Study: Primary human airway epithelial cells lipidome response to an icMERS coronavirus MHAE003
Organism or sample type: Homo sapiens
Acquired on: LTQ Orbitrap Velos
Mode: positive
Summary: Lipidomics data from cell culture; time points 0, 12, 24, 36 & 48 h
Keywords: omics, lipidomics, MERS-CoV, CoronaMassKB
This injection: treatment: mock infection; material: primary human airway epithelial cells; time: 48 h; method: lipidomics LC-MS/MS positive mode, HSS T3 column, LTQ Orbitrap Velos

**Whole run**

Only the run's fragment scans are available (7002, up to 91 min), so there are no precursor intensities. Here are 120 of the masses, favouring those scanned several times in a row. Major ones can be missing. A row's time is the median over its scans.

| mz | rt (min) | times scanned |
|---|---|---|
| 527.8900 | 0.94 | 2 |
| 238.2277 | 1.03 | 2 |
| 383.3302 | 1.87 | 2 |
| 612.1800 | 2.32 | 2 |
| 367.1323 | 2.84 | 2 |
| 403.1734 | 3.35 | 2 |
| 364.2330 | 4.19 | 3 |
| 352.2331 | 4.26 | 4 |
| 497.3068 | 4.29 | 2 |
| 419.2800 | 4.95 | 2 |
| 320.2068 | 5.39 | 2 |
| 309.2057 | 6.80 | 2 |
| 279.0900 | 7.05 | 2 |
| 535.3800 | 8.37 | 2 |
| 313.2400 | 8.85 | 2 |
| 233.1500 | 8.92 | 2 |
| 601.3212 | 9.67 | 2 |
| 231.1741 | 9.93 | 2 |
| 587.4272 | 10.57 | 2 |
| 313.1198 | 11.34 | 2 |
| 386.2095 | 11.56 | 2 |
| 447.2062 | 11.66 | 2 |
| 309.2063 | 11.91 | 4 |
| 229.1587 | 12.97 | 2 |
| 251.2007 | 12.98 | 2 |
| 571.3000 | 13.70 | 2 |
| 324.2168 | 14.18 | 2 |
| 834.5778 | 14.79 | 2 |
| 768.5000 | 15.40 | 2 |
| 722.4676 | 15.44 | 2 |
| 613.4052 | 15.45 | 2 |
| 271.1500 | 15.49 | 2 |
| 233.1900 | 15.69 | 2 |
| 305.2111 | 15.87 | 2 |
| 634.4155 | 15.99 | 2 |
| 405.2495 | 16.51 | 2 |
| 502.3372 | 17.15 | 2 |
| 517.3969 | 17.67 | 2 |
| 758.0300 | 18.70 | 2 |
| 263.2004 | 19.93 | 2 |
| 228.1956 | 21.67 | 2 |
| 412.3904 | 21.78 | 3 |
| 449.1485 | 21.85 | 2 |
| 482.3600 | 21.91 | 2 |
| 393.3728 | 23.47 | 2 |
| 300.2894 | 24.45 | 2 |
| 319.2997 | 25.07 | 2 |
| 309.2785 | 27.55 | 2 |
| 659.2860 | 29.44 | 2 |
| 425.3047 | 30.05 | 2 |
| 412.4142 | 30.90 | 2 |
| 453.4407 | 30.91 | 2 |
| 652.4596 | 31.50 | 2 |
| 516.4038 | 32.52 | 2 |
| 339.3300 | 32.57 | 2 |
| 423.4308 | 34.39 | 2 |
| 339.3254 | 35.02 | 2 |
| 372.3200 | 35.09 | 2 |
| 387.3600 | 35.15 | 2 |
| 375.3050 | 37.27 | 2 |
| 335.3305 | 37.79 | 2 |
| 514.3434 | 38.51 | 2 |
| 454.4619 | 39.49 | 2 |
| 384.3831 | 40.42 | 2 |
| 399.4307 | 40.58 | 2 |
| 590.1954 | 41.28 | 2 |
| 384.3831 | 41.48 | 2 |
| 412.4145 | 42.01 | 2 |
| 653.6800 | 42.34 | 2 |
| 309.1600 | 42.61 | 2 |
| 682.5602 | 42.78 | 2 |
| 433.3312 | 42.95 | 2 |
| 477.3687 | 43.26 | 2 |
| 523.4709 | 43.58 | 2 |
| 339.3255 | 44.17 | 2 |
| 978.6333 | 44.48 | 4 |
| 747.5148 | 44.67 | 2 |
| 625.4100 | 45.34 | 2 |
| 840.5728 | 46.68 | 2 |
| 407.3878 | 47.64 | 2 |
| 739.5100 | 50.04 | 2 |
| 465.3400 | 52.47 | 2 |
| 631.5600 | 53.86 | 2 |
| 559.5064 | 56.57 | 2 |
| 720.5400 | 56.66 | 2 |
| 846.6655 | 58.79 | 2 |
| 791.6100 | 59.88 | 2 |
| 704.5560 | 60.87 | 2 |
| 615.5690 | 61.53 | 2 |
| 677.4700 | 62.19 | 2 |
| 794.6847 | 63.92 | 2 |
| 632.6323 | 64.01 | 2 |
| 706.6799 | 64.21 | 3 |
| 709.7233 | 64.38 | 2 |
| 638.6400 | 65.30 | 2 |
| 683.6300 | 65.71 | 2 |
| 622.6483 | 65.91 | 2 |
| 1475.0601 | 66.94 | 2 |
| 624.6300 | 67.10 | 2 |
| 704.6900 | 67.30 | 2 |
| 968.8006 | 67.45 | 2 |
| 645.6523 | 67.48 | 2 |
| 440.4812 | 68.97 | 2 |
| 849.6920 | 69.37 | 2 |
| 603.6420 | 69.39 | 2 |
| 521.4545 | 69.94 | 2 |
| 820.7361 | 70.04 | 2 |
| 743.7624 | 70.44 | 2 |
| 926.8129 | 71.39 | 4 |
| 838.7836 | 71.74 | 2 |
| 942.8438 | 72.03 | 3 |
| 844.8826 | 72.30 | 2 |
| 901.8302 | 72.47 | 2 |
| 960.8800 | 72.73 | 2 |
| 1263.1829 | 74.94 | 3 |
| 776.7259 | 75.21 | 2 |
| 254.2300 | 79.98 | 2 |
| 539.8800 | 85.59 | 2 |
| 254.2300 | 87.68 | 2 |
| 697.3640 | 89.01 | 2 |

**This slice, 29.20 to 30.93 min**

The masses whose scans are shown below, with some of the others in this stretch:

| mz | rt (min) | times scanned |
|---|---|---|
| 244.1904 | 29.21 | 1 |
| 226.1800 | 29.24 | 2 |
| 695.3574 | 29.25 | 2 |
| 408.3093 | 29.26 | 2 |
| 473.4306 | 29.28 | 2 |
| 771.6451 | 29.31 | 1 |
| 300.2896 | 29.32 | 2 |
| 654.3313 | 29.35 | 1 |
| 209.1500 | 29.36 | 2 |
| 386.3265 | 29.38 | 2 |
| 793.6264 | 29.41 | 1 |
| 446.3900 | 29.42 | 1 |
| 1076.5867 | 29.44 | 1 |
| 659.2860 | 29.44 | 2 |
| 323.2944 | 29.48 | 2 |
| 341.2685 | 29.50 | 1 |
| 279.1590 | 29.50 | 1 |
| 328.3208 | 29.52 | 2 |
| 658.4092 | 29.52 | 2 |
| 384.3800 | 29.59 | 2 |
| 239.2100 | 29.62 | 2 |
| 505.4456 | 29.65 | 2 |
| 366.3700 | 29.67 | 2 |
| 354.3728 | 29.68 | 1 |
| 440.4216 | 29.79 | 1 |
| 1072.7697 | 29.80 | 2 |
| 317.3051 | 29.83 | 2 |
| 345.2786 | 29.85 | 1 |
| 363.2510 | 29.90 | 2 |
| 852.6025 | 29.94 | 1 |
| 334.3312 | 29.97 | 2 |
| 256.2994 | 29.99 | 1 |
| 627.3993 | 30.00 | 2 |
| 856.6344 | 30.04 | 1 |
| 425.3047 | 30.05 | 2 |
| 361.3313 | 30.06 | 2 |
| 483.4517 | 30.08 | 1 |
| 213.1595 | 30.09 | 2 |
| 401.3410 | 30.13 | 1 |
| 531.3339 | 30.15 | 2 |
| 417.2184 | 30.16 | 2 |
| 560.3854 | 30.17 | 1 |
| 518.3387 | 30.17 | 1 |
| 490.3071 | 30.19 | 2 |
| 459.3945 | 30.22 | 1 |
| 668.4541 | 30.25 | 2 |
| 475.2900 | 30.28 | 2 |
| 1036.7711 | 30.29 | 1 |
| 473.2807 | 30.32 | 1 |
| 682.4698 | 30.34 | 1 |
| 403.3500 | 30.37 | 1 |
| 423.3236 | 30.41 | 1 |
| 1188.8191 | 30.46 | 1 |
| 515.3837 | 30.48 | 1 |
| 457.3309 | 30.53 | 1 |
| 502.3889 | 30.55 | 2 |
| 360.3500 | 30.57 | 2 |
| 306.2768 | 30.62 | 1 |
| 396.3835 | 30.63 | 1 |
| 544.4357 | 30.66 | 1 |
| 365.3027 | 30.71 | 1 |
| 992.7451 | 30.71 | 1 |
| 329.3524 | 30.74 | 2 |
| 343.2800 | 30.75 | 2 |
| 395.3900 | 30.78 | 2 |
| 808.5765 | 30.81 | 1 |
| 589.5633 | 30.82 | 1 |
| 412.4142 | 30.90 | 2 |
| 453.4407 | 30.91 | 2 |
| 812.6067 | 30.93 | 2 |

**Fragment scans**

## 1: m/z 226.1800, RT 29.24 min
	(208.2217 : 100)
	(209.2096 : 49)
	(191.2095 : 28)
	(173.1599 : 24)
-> Ion formula C13H24NO2+; adduct and structure open. This scan alone may not settle the call. Some main peaks are unassigned, so the spectrum may be mixed.

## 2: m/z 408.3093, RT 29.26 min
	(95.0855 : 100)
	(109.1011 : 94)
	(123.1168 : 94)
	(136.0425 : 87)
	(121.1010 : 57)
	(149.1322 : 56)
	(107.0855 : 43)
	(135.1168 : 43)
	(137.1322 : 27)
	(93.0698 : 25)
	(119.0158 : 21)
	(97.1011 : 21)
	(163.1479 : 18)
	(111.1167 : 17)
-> Tentative formulas, best first: C24H42NO4+, score 0.63. Under C24H42NO4+: assigned ions: 163.1479 C12H19+, 149.1322 C11H17+, 137.1322 C10H17+, 135.1168 C10H15+, 123.1168 C9H15+, 121.1010 C9H13+, 111.1167 C8H15+, 109.1011 C8H13+, 107.0855 C8H11+, 97.1011 C7H13+, 95.0855 C7H11+, 93.0698 C7H9+.

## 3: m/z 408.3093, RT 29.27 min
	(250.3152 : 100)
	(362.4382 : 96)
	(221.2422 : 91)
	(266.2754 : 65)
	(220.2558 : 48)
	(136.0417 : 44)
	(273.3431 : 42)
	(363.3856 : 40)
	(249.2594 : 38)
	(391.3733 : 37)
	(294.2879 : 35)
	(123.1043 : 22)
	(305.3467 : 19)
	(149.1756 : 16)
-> Best ion formula, uncertain: C24H42NO4+. This scan alone may not settle the call. Some main peaks are unassigned, so the spectrum may be mixed.

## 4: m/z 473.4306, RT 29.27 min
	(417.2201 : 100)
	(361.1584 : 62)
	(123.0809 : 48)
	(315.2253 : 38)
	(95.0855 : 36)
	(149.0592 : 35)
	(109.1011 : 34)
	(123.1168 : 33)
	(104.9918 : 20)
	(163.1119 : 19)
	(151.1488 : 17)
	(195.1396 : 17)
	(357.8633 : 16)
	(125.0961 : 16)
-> Fragments with one fitting formula: 163.1119 C11H15O+, 151.1488 C11H19+, 123.1168 C9H15+, 123.0809 C8H11O+, 109.1011 C8H13+, 95.0855 C7H11+.

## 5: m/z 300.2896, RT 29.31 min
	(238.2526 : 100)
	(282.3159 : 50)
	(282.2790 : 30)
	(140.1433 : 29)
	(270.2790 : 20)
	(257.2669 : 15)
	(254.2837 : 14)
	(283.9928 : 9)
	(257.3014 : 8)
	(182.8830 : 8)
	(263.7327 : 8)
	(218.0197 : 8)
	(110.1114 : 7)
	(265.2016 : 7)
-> Best ion formula, uncertain: C18H38NO2+.
Fragment ions: 282.2790 C18H36NO+ | 270.2790 C17H36NO+ | 254.2837 C17H36N+ | 238.2526 C16H32N+ | 140.1433 C9H18N+
Ranked candidates for C18H37NO2 [M+H]+: 2-[2-hydroxyethyl(tetradec-1-enyl)amino]ethanol, CCCCCCCCCCCCC=CN(CCO)CCO (0.14) | other (0.86)

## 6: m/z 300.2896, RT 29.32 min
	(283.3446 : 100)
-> Ion formula C18H38NO2+; adduct and structure open. Some main peaks are unassigned, so the spectrum may be mixed.

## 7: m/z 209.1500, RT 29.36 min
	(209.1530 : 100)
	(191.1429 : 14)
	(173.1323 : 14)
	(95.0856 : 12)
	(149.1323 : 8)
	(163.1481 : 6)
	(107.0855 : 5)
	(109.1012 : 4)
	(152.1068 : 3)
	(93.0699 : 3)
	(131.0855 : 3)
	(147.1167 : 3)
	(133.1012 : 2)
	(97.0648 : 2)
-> Unknown.

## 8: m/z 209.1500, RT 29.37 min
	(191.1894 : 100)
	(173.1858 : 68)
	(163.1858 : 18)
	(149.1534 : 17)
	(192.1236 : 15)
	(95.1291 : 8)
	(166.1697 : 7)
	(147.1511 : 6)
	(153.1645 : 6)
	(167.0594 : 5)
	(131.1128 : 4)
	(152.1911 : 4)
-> Losses from the precursor: NH3 to 192.1236. Fragments with one fitting formula: 153.1645 C11H21+.

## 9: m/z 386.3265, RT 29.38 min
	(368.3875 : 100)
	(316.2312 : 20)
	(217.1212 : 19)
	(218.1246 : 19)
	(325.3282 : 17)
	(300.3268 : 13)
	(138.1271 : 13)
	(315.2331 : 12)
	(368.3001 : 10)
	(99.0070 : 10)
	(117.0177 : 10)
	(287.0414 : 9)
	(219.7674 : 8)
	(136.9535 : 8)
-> Best ion formula, uncertain: C22H44NO4+. This scan alone may not settle the call.

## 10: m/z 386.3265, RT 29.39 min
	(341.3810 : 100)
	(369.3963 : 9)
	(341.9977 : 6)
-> Best ion formula, uncertain: C22H44NO4+. This scan alone may not settle the call. Some main peaks are unassigned, so the spectrum may be mixed.

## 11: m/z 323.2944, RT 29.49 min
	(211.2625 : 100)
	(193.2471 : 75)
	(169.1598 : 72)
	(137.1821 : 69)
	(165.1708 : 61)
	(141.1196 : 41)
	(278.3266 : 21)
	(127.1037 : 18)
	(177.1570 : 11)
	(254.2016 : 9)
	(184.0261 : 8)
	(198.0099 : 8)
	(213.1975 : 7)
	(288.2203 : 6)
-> Ion formula C21H39O2+; adduct and structure open. This scan alone may not settle the call. Some main peaks are unassigned, so the spectrum may be mixed.

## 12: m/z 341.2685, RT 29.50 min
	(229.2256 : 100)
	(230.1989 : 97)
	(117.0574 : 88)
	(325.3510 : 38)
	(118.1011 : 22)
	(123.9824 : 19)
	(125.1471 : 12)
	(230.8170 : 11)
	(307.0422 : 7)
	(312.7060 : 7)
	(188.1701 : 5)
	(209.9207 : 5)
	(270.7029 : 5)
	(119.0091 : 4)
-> Best ion formula, uncertain: C20H37O4+. This ion alone may not settle the call. Some main peaks are unassigned, so the spectrum may be mixed.

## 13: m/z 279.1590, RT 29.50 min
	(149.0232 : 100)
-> [M+H]+ of C16H22O4; a weak lead is Dibutyl phthalate, CCCCOC(=O)c1ccccc1C(=O)OCCCC or something close to it.
Fragment ions: 149.0232 C8H5O3+

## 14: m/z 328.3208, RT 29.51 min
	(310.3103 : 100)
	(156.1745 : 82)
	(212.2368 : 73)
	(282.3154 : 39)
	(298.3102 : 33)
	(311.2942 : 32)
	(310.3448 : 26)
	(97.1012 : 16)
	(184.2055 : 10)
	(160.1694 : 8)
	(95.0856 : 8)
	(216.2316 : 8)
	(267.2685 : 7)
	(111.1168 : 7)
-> [M+H]+ of C20H41NO2; a weak lead is NAE 18:0, CCCCCCCCCCCCCCCCCC(=O)NCCO or something close to it. Likely class: Organonitrogen compounds.
Fragment ions: 311.2942 C20H39O2+ | 310.3103 C20H40NO+ | 298.3102 C19H40NO+ | 282.3154 C19H40N+ | 267.2685 C18H35O+ | 216.2316 C13H30NO+ | 212.2368 C14H30N+ | 184.2055 C12H26N+ | 160.1694 C9H22NO+ | 156.1745 C10H22N+ | 111.1168 C8H15+ | 97.1012 C7H13+ | 95.0856 C7H11+

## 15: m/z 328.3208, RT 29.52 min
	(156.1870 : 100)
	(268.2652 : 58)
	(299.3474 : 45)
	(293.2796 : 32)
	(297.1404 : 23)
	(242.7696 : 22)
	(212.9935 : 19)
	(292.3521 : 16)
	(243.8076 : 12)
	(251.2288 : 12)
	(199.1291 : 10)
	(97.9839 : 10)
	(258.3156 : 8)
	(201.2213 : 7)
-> Ion formula C20H42NO2+; adduct and structure open.

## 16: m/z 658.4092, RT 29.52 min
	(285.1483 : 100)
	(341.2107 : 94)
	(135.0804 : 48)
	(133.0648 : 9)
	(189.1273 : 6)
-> C41H56NO6+; most likely C41H52O6 as [M+NH4]+. No structure assigned.
Fragment ions: 341.2107 C22H29O3+ | 285.1483 C18H21O3+ | 189.1273 C13H17O+ | 135.0804 C9H11O+ | 133.0648 C9H9O+
Ranked candidates for C41H52O6 [M+NH4]+: CC(C)(C)c1ccc(OCC(O)COc2ccc(C(C)(C)c3ccc(OCC(O)COc4ccc(C(C)(C)C)cc4)cc3)cc2)cc1 (in silico) (0.22) | other (0.78)

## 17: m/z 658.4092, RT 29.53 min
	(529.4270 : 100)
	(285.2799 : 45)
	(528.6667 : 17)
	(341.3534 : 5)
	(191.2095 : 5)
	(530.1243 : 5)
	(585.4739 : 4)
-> Best ion formula, uncertain: C41H56NO6+. This scan alone may not settle the call.

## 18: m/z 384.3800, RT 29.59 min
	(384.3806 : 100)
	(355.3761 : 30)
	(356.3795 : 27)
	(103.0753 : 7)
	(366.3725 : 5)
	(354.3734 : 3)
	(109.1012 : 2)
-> Best ion formula, uncertain: C24H50NO2+.

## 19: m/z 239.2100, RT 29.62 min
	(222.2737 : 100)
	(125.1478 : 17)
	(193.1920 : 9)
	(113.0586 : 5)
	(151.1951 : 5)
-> Ion formula C14H27N2O+; adduct and structure open. This scan alone may not settle the call. Some main peaks are unassigned, so the spectrum may be mixed.

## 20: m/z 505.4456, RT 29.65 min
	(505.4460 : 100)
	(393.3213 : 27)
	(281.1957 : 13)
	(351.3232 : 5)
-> Tentative formulas, best first: C29H61O6+, score 0.50.

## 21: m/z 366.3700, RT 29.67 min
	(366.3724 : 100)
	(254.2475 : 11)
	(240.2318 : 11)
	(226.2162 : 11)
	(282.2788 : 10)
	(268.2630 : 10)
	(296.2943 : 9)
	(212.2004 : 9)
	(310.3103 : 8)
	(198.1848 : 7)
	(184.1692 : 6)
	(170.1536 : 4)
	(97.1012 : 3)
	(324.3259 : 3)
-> C24H48NO+; most likely C24H47NO as [M+H]+. No structure assigned.
Fragment ions: 366.3724 C24H48NO+ (precursor) | 324.3259 C21H42NO+ | 310.3103 C20H40NO+ | 296.2943 C19H38NO+ | 282.2788 C18H36NO+ | 268.2630 C17H34NO+ | 254.2475 C16H32NO+ | 240.2318 C15H30NO+ | 226.2162 C14H28NO+ | 212.2004 C13H26NO+ | 198.1848 C12H24NO+ | 184.1692 C11H22NO+ | 170.1536 C10H20NO+ | 97.1012 C7H13+

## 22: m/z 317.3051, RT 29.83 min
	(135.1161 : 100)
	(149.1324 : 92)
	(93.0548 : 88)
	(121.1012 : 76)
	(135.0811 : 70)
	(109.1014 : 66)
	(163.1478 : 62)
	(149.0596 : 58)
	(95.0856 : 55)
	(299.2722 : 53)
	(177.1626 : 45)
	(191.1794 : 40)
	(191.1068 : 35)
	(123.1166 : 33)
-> A weak lead: MG O-16:0, C19H40O3, [M+H]+.
Fragment ions: 163.1478 C12H19+ | 149.1324 C11H17+ | 135.1161 C10H15+ | 123.1166 C9H15+ | 121.1012 C9H13+ | 109.1014 C8H13+ | 95.0856 C7H11+ | 93.0548 C3H9O3+

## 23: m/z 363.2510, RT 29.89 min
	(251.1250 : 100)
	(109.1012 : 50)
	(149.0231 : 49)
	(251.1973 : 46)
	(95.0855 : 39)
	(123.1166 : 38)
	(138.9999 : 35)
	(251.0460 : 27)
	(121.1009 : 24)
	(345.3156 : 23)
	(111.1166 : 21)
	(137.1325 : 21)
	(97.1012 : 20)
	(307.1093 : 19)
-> [M+Na]+ of C20H36O4; best candidate, uncertain: Bis(2-ethylhexyl), CCCCC(CC)COC(=O)C=CC(=O)OCC(CC)CCCC. Likely class: Fatty Acyls. This scan alone may not settle the call.
Fragment ions: 251.1973 C14H28NaO2+ | 251.1250 C12H20NaO4+ | 138.9999 C4H4NaO4+ | 137.1325 C10H17+ | 123.1166 C9H15+ | 121.1009 C9H13+ | 111.1166 C8H15+ | 109.1012 C8H13+ | 97.1012 C7H13+ | 95.0855 C7H11+
Ranked candidates for C20H36O4 [M+Na]+: Bis(2-ethylhexyl), CCCCC(CC)COC(=O)C=CC(=O)OCC(CC)CCCC (0.63) | 2-Butenedioic acid (2Z)-, dioctyl ester, CCCCCCCCOC(=O)C=CC(=O)OCCCCCCCC (0.05) | bis(6-methylheptyl) (Z)-but-2-enedioate, CC(C)CCCCCOC(=O)C=CC(=O)OCCCCCC(C)C (0.03) | other (0.29)

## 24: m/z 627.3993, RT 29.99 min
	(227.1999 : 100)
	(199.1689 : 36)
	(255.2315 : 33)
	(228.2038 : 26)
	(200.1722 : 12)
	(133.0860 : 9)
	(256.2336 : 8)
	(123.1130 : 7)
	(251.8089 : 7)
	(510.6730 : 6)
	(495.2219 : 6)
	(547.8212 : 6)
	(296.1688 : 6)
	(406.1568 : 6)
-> Tentative formulas, best first: C34H60O8P+, score 0.14.

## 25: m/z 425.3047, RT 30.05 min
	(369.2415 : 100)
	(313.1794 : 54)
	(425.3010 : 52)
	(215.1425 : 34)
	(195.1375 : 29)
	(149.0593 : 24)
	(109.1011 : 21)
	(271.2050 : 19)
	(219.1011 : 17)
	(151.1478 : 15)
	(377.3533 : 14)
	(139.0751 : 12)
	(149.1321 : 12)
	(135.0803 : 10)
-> Losses from the precursor: C4H8 to 369.2415. Tentative formulas, best first: C28H41O3+, score 0.74. Under C28H41O3+: assigned ions: 369.2415 C24H33O3+, 313.1794 C20H25O3+, 271.2050 C19H27O+, 219.1011 C13H15O3+, 215.1425 C15H19O+, 195.1375 C12H19O2+, 151.1478 C11H19+, 149.1321 C11H17+, 149.0593 C9H9O2+, 139.0751 C8H11O2+, 135.0803 C9H11O+, 109.1011 C8H13+.

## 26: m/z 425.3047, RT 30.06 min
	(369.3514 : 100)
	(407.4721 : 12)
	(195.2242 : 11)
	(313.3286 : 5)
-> Ion formula C28H41O3+; adduct and structure open. This scan alone may not settle the call. Some main peaks are unassigned, so the spectrum may be mixed.

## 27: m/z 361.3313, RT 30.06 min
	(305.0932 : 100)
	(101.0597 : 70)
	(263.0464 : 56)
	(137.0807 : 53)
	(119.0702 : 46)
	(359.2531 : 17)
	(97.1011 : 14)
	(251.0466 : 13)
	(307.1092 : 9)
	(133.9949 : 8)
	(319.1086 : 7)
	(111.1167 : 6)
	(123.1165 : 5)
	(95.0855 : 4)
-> Fragments with one fitting formula: 123.1165 C9H15+, 119.0702 C5H11O3+, 111.1167 C8H15+, 97.1011 C7H13+.

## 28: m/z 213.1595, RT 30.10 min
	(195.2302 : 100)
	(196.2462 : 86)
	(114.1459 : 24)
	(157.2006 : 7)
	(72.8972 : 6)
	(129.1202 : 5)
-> Ion formula C11H21N2O2+; adduct and structure open. This scan alone may not settle the call. Some main peaks are unassigned, so the spectrum may be mixed.

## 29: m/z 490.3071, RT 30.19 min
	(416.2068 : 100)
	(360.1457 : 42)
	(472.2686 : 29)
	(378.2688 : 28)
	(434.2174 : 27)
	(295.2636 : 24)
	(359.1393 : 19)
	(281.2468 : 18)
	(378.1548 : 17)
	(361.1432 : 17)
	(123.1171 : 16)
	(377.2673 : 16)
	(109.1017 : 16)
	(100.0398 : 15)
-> Fragments with one fitting formula: 123.1171 C9H15+, 109.1017 C8H13+, 100.0398 C4H6NO2+.

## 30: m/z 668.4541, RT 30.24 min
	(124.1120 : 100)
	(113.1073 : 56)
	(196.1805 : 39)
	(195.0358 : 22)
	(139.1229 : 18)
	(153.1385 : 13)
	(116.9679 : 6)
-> Fragments with one fitting formula: 153.1385 C9H17N2+, 139.1229 C8H15N2+, 124.1120 C8H14N+, 113.1073 C6H13N2+.

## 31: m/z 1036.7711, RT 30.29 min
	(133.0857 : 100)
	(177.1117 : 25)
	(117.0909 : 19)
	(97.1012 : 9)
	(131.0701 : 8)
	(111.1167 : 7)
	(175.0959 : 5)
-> C52H110NO18+; most likely C52H106O18 as [M+NH4]+. No structure assigned.
Fragment ions: 177.1117 C8H17O4+ | 175.0959 C8H15O4+ | 133.0857 C6H13O3+ | 131.0701 C6H11O3+ | 117.0909 C6H13O2+ | 111.1167 C8H15+ | 97.1012 C7H13+
Ranked candidates for C52H106O18 [M+NH4]+: CCCCCCCCCCCCCCCCCCOCCOCCOCCOCCOCCOCCOCCOCCOCCOCCOCCOCCOCCOCCOCCOCCOCCO (0.48) | other (0.52)

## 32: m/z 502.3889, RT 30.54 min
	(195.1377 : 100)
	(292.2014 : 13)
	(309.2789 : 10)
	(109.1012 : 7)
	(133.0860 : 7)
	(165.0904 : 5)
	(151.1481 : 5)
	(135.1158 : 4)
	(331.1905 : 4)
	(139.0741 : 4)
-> Tentative formulas, best first: C31H52NO4+, score 0.77. Under C31H52NO4+: assigned product ions: 331.1905 C20H27O4+, 309.2789 C20H37O2+, 195.1377 C12H19O2+, 165.0904 C10H13O2+, 151.1481 C11H19+, 135.1158 C10H15+, 109.1012 C8H13+.

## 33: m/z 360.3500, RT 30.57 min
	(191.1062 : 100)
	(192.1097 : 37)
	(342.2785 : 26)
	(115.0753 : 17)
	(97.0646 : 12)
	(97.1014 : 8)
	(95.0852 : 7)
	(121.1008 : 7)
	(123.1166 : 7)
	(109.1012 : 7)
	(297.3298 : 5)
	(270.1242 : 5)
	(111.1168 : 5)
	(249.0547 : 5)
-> Fragments with one fitting formula: 123.1166 C9H15+, 121.1008 C9H13+, 109.1012 C8H13+, 97.1014 C7H13+, 95.0852 C7H11+.

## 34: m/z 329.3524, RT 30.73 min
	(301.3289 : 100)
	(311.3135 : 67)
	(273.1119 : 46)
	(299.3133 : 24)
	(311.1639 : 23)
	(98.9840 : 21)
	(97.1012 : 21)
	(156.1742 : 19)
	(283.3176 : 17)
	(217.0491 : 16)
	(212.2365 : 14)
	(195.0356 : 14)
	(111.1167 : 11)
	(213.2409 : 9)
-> Fragments with one fitting formula: 156.1742 C10H22N+, 111.1167 C8H15+, 97.1012 C7H13+.

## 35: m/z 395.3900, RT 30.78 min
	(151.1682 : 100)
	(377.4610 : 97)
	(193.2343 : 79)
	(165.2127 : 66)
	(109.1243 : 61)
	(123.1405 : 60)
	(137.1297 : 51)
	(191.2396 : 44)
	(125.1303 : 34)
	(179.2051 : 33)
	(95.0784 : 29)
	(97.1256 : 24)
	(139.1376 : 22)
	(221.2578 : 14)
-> Ion formula C26H51O2+; adduct and structure open. This scan alone may not settle the call. Some main peaks are unassigned, so the spectrum may be mixed.

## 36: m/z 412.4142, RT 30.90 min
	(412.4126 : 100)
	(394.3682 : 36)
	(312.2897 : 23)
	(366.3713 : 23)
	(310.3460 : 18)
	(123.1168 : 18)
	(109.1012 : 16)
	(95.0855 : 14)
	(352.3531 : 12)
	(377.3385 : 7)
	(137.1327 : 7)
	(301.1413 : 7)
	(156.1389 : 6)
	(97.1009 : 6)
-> Best ion formula, uncertain: C26H54NO2+.
Fragment ions: 412.4126 C26H54NO2+ (precursor) | 366.3713 C24H48NO+ | 312.2897 C19H38NO2+ | 310.3460 C21H44N+ | 156.1389 C9H18NO+ | 137.1327 C10H17+ | 123.1168 C9H15+ | 109.1012 C8H13+ | 97.1009 C7H13+ | 95.0855 C7H11+
Ranked candidates for C26H53NO2 [M+H]+: 2-(icosylamino)-4-methylpentanoic acid, CCCCCCCCCCCCCCCCCCCCNC(CC(C)C)C(=O)O (0.24) | CCCCCCCCCCCCCCCCCCCCNC(C(=O)O)C(C)CC (0.09) | other (0.67)

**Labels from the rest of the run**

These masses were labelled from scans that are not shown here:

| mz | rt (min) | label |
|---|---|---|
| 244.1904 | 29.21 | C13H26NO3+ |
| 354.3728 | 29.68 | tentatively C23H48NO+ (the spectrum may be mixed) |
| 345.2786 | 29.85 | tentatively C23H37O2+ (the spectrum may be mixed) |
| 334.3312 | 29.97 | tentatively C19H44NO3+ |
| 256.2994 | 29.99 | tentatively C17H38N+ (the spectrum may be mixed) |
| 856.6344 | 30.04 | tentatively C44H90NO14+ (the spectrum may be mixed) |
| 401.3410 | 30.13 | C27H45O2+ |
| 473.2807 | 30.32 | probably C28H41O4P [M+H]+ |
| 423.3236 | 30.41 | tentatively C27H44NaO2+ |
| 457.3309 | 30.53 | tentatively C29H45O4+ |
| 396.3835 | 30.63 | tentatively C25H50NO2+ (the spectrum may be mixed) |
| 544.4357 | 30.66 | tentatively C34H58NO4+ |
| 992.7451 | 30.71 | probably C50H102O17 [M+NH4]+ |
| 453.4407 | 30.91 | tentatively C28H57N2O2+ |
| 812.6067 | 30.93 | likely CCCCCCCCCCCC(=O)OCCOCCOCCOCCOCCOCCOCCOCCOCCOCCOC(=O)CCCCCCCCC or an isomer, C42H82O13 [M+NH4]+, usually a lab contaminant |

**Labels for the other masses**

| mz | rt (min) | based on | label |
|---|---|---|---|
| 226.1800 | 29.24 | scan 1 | probably C13H24NO2+ (the spectrum may be mixed) |
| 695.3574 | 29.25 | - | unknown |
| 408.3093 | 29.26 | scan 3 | tentatively C24H42NO4+ (the spectrum may be mixed) |
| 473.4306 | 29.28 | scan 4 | unknown |
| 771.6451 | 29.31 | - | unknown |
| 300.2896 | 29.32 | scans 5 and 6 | tentatively C18H38NO2+ |
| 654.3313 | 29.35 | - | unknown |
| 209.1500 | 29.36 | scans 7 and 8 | unknown |
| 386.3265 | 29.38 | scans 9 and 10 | tentatively C22H44NO4+ |
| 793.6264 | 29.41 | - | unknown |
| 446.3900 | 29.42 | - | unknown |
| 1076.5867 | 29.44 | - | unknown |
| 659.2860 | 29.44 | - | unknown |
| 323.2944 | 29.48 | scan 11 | probably C21H39O2+ (the spectrum may be mixed) |
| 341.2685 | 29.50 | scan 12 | tentatively C20H37O4+ (the spectrum may be mixed) |
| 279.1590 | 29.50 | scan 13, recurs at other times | tentatively Dibutyl phthalate or an isomer, C16H22O4 [M+H]+, usually a lab contaminant (perhaps background, or a peak's tail) |
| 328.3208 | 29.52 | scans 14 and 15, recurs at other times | tentatively NAE 18:0 or an isomer, C20H41NO2 [M+H]+ (perhaps background, or a peak's tail) |
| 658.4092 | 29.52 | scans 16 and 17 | probably C41H52O6 [M+NH4]+ |
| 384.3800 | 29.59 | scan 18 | tentatively C24H50NO2+ |
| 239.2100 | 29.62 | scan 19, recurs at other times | probably C14H27N2O+ (the spectrum may be mixed) (perhaps background, or a peak's tail) |
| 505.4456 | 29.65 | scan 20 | unknown |
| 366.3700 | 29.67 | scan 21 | probably C24H47NO [M+H]+ |
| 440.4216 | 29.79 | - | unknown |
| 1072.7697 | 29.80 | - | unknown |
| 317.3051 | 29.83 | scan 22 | tentatively MG O-16:0, C19H40O3 [M+H]+ |
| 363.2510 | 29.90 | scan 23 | tentatively Bis(2-ethylhexyl), C20H36O4 [M+Na]+, usually a lab contaminant |
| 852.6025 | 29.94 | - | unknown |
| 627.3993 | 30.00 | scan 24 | unknown |
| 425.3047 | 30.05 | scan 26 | probably C28H41O3+ (the spectrum may be mixed) |
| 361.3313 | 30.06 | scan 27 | unknown |
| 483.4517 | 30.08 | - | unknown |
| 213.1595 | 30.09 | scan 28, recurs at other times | probably C11H21N2O2+ (the spectrum may be mixed) (perhaps background, or a peak's tail) |
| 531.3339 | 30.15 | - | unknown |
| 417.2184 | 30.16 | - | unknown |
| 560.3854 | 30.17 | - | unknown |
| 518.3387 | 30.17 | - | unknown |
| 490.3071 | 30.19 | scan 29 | unknown |
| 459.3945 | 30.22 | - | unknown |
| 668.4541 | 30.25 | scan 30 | unknown |
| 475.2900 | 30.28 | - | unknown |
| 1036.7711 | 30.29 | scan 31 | probably C52H106O18 [M+NH4]+ |
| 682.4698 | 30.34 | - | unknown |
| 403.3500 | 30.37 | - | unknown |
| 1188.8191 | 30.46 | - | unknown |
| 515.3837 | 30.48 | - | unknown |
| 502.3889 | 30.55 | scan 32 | unknown |
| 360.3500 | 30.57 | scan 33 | unknown |
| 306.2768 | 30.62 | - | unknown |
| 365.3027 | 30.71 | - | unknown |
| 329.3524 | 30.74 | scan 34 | unknown |
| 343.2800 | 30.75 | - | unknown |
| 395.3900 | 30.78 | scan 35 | probably C26H51O2+ (the spectrum may be mixed) |
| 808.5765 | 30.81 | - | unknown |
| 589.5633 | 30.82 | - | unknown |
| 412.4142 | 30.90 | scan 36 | tentatively C26H54NO2+ |